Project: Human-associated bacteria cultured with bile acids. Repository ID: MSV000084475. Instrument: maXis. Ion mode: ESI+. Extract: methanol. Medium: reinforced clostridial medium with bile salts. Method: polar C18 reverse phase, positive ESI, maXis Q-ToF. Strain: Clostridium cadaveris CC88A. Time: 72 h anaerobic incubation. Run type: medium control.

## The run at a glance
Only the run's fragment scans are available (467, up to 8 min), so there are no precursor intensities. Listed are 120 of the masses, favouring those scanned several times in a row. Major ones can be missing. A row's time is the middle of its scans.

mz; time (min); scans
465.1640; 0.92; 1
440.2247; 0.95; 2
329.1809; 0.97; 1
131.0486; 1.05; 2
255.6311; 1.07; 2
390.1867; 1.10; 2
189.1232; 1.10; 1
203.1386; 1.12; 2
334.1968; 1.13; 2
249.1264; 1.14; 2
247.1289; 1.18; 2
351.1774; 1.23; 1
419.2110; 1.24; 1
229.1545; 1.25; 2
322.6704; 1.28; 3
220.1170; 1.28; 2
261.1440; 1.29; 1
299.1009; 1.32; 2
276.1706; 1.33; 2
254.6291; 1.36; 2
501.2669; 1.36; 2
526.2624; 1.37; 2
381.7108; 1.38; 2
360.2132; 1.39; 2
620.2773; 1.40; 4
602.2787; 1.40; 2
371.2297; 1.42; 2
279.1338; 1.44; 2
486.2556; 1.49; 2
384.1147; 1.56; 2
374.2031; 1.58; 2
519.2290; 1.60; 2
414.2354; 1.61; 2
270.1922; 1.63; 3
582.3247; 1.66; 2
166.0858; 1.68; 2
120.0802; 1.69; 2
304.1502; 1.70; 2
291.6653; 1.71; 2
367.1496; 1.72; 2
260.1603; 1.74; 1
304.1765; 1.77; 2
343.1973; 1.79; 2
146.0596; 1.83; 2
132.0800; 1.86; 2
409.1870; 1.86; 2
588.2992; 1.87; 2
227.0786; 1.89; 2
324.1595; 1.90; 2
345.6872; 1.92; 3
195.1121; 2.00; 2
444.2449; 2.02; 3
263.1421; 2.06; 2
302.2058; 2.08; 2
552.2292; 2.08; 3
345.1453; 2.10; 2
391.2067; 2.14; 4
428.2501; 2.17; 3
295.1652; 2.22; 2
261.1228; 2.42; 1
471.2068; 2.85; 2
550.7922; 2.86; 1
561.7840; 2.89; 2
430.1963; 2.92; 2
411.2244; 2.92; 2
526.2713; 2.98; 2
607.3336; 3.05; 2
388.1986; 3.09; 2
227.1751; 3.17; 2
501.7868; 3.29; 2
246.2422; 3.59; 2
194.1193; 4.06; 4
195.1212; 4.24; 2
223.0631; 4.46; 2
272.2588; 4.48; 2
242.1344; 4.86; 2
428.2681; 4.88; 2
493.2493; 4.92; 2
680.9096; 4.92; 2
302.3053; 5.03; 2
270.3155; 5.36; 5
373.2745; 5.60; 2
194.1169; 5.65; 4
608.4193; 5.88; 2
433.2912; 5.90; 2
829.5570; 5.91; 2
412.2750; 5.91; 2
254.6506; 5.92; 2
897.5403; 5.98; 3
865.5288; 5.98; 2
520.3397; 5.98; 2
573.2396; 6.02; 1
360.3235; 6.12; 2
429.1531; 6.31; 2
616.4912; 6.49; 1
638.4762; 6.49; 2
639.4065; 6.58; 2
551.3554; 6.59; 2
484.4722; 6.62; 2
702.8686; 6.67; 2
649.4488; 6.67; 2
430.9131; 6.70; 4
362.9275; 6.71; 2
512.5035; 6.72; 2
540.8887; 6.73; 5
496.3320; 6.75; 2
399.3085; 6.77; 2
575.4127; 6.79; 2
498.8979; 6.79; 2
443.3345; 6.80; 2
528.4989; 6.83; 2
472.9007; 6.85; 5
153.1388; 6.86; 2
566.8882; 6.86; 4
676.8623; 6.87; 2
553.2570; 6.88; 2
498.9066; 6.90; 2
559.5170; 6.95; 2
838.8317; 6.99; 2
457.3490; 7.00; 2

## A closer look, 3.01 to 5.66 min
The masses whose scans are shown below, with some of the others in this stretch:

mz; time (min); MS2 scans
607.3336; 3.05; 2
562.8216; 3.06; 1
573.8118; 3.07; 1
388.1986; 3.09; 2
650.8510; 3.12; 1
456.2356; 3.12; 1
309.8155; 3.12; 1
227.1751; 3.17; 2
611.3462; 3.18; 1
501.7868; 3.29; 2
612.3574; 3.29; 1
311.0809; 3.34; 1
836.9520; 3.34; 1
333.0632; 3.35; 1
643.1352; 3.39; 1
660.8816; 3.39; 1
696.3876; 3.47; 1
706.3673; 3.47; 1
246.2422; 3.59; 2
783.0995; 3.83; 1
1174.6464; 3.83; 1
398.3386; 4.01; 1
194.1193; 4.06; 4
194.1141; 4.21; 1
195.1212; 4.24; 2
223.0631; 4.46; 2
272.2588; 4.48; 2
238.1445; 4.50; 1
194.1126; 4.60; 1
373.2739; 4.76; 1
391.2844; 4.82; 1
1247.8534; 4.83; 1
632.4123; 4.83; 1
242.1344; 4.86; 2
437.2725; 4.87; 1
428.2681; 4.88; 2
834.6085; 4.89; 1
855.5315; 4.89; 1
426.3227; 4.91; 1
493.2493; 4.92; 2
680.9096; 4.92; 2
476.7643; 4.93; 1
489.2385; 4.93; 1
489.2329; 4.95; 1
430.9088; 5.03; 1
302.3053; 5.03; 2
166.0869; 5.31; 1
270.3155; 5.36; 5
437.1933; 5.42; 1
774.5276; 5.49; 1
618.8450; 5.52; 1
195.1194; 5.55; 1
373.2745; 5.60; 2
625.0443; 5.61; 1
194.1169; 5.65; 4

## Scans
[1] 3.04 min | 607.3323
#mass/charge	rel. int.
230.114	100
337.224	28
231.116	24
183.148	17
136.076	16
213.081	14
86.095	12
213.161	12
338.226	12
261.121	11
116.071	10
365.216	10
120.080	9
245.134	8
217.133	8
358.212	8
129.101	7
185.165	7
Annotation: Small ions: 120.080 C8H10N+, 116.071 C5H10NO2+. No formula scored well. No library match.

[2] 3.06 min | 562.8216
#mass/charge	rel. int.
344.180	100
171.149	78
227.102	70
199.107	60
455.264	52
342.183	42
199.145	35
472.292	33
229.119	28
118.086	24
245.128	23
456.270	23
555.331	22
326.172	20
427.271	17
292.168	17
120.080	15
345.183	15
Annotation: Small ions: 120.080 C8H10N+, 118.086 C5H12NO2+. No formula scored well. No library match.

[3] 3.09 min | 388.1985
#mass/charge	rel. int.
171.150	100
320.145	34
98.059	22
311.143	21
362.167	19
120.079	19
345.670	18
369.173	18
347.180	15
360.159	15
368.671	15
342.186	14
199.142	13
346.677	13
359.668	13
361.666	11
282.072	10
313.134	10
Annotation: Small ions: 171.150 C9H19N2O+. No formula scored well. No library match.

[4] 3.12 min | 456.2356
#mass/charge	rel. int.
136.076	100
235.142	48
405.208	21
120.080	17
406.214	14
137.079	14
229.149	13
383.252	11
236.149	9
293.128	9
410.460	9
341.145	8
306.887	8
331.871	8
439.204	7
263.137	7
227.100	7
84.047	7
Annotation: Small ions: 136.076 C8H10NO+, 120.080 C8H10N+. No formula scored well. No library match.

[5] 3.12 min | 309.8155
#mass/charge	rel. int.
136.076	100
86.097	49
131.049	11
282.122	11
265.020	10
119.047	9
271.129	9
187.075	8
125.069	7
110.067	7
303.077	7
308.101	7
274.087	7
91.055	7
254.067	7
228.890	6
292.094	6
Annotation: Small ions: 91.055 C7H7+, 86.097 C5H12N+. No formula scored well. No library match.

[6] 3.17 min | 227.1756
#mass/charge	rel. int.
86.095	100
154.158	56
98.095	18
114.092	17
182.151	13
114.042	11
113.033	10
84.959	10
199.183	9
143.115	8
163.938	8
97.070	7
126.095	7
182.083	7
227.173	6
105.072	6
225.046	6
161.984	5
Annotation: Peaks explained: 114.092 C6H12NO+, 98.095 C6H12N+. The ion is C12H23N2O2+.

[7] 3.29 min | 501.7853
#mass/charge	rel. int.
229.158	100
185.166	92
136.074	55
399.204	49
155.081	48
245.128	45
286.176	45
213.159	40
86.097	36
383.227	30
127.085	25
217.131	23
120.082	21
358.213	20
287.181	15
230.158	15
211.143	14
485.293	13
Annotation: Small ions: 120.082 C8H10N+, 86.097 C5H12N+. No formula scored well. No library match.

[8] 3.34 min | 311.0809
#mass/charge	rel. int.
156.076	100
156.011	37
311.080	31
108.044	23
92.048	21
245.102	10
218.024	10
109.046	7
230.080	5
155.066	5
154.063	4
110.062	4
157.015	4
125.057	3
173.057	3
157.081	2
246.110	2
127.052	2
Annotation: Assigned product ions: 156.076 C6H10N3O2+, 156.011 C6H6NO2S+. Neutral formula C12H14N4O4S ([M+H]+); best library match Sulfadimethoxine, SMILES COc1cc(NS(=O)(=O)c2ccc(N)cc2)nc(OC)n1. Could also be Sulfadoxine (COc1ncnc(NS(=O)(=O)c2ccc(N)cc2)c1OC). Compound class: Benzenoids > Benzene and substituted derivatives.

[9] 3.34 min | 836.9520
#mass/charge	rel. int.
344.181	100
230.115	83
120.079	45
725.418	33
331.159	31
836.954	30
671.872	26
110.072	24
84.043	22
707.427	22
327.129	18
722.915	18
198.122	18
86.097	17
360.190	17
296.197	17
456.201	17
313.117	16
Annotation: No formula scored well. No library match.

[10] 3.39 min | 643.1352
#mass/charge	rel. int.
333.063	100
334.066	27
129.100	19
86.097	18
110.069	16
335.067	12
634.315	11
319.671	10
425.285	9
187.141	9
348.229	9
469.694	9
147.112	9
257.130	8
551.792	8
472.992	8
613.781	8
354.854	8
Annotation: Comes out with scan 8, and the two masses fit one molecule, C12H14N4O4S, as [M+H]+ there and [2M+Na]+ here. That would make the ion C24H28N8NaO8S2+.

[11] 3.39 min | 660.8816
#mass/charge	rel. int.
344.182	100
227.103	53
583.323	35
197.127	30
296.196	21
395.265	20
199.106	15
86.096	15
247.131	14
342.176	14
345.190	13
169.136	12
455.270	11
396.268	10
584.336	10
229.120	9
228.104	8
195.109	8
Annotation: Small ions: 86.096 C5H12N+. No formula scored well. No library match.

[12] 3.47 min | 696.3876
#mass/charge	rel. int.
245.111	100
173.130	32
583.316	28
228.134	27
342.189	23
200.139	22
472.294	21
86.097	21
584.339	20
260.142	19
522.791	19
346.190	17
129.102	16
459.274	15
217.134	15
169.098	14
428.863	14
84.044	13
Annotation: Small ions: 86.097 C5H12N+, 84.044 C4H6NO+. No formula scored well. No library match.

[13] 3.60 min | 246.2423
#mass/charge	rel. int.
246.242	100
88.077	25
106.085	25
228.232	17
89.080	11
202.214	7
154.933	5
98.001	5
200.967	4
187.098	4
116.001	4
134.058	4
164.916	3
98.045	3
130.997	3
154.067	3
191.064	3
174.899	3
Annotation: Neutral losses: H2O to 228.232. Fragments: 228.232 C14H30NO+, 106.085 C4H12NO2+. The ion is C14H32NO2+.

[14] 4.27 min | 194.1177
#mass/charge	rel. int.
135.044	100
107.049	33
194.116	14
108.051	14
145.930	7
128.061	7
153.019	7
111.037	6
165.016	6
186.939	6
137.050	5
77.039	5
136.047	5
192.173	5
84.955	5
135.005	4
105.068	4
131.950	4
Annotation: Neutral losses: C3H9N to 135.044. The ion is C11H16NO2+. This scan alone may not settle the call.
Chance of each structure for C11H16NO2 [M]+:
- (4-carboxyphenyl)methyl-trimethylazanium, C[N+](C)(C)Cc1ccc(C(=O)O)cc1 (24%)
- none of these (76%)

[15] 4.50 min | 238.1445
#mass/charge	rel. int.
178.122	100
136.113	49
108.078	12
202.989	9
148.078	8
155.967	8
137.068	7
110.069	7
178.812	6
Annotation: Neutral losses: C2H4O2 to 178.122. Likely formula C13H19NO3 ([M+H]+, ion C13H20NO3+). This scan alone may not settle the call.

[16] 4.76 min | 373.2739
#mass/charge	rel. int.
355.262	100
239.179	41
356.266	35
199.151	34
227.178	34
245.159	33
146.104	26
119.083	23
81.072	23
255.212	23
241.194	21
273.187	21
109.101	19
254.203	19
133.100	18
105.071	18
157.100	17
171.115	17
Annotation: Neutral losses: H2O to 355.262. Assigned product ions: 355.262 C24H35O2+, 255.212 C19H27+, 239.179 C18H23+. The ion is C24H37O3+.

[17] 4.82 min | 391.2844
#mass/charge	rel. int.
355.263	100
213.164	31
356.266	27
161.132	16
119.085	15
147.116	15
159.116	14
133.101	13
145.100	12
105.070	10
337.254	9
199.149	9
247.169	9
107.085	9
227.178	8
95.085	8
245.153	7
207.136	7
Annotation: Fragment formulas: 355.263 C24H35O2+, 213.164 C16H21+, 161.132 C12H17+, 119.085 C9H11+. Neutral formula C24H40O5 ([M+H-H2O]+); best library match cholic acid, SMILES CC(CCC(=O)O)C1CCC2C3C(O)CC4CC(O)CCC4(C)C3CC(O)C12C. The isomer CC(CCC(=O)O)C1CCC2(O)C3C(O)CC4CC(O)CCC4(C)C3CCC12C fits about as well. Class: Steroids and steroid derivatives.

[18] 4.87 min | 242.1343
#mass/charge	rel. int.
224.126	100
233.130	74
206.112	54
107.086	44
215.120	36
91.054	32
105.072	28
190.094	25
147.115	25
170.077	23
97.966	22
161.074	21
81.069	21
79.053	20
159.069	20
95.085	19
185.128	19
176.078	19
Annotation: Neutral losses: 2 H2O to 206.112. Small ions: 107.086 C8H11+. No formula scored well. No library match.

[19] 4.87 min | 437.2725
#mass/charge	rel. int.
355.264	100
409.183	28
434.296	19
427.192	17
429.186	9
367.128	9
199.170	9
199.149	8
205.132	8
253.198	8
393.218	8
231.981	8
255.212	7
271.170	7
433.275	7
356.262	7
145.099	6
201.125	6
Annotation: Tentative composition C25H41O4S+. This scan alone may not settle the call.

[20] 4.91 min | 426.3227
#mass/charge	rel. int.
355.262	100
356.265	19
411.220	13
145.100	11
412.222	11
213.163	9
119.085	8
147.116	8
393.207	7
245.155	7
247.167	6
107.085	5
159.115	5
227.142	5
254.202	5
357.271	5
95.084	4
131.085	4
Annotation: [M+NH4]+ of C24H40O5; a weak lead is cholic acid, CC(CCC(=O)O)C1CCC2C3C(O)CC4CC(O)CCC4(C)C3CC(O)C12C or something close to it. Likely class: Steroids and steroid derivatives. Another ion of the same compound would help confirm this.

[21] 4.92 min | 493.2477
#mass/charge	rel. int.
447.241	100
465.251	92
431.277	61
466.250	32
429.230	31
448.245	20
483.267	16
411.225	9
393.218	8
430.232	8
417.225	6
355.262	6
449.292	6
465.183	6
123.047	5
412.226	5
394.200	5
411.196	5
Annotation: Neutral losses: CO to 465.251, CH2O2 to 447.241, CH2O2 + H2O to 429.230. Tentative composition C27H33N4O5+. This scan alone may not settle the call.

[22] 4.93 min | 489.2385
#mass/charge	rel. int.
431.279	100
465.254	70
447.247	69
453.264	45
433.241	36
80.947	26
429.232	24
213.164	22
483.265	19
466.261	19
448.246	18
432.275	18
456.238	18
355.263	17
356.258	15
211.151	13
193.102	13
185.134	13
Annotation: No formula scored well. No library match.

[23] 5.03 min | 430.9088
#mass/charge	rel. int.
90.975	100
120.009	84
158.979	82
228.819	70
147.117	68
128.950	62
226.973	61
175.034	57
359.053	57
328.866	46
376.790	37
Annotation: Likely inorganic or metal-containing ion.

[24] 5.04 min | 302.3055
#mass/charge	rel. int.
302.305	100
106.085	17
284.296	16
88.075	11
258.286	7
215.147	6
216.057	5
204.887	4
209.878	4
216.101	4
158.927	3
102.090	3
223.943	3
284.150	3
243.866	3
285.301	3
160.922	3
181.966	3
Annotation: Neutral losses: H2O to 284.296. Fragment formulas: 284.296 C18H38NO+, 88.075 C4H10NO+. The ion is C18H40NO2+.

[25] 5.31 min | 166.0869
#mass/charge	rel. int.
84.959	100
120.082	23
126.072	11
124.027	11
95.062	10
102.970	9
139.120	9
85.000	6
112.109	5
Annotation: Neutral losses: CH2O2 to 120.082. The ion is C9H12NO2+. Some main peaks are unassigned, so the spectrum may be mixed.

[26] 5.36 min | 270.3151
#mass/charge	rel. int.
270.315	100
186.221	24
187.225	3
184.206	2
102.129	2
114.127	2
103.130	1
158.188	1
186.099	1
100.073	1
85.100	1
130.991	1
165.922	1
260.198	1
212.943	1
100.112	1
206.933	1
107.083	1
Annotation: The ion is C18H40N+. Likely class: Organonitrogen compounds. This scan alone may not settle the call.

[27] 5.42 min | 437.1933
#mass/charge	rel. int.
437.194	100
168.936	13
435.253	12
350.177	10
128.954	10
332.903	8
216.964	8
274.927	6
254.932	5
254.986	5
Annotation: Tentative composition C24H30NaO6+. This scan alone may not settle the call.

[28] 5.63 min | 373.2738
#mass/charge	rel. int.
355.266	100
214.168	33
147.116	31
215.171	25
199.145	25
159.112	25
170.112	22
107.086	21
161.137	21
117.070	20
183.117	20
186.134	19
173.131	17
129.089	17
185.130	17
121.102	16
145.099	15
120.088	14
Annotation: Assigned ions: 183.117 C14H15+, 147.116 C11H15+, 117.070 C9H9+, 107.086 C8H11+. The ion is C24H37O3+. Some main peaks are unassigned, so the spectrum may be mixed.

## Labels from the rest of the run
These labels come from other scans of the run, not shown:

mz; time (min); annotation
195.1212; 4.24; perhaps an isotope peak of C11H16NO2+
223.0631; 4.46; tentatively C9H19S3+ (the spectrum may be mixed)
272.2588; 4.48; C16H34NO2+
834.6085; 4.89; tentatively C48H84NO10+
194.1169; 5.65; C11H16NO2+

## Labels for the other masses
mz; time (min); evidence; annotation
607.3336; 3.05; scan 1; no label
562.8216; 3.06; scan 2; no label
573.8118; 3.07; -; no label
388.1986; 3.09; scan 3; no label
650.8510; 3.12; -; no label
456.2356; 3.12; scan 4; no label
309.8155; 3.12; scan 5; no label
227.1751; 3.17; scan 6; probably C12H23N2O2+
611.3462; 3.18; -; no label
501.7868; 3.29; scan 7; no label
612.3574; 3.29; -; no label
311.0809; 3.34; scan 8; putatively Sulfadimethoxine or an isomer, C12H14N4O4S [M+H]+, often an added standard
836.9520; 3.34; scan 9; no label
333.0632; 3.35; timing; probably [M+Na]+ of the molecule that gives 311.0809 (putatively Sulfadimethoxine or an isomer), often an added standard
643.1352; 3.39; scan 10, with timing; probably [2M+Na]+ of the molecule that gives 311.0809 (putatively Sulfadimethoxine or an isomer), often an added standard
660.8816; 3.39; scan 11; no label
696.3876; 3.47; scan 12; no label
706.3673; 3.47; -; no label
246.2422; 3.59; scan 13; probably C14H32NO2+
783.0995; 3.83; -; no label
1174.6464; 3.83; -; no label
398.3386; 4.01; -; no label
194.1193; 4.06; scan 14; probably C11H16NO2+
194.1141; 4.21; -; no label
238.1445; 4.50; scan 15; probably C13H19NO3 [M+H]+
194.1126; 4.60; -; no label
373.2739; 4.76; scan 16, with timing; probably [M+H-2H2O]+ of the molecule that gives 391.2844 (putatively cholic acid or an isomer)
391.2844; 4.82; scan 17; putatively cholic acid or an isomer, C24H40O5 [M+H-H2O]+
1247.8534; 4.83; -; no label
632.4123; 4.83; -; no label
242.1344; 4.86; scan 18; no label
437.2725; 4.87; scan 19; tentatively C25H41O4S+
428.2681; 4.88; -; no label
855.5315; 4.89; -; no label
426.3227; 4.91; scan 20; tentatively cholic acid or an isomer, C24H40O5 [M+NH4]+
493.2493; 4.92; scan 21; tentatively C27H33N4O5+
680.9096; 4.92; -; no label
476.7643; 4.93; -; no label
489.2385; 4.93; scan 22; no label
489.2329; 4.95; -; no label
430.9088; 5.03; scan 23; probably an inorganic or metal-containing ion
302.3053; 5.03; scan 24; probably C18H40NO2+
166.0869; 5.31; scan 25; probably C9H12NO2+ (the spectrum may be mixed)
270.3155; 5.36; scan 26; probably C18H40N+
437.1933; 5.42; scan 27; tentatively C24H30NaO6+
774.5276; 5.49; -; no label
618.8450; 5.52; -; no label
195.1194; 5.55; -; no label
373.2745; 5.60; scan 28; probably C24H37O3+ (the spectrum may be mixed)
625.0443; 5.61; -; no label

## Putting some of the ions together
- At 3.34 min, 3 masses probably come from one molecule, putatively Sulfadimethoxine or an isomer (C12H14N4O4S), often an added standard: 311.0809 [M+H]+, 333.0632 [M+Na]+ and 643.1352 [2M+Na]+.
- At 4.82 min, 2 masses probably come from one molecule, putatively cholic acid or an isomer (C24H40O5): 391.2844 [M+H-H2O]+ and 373.2739 [M+H-2H2O]+.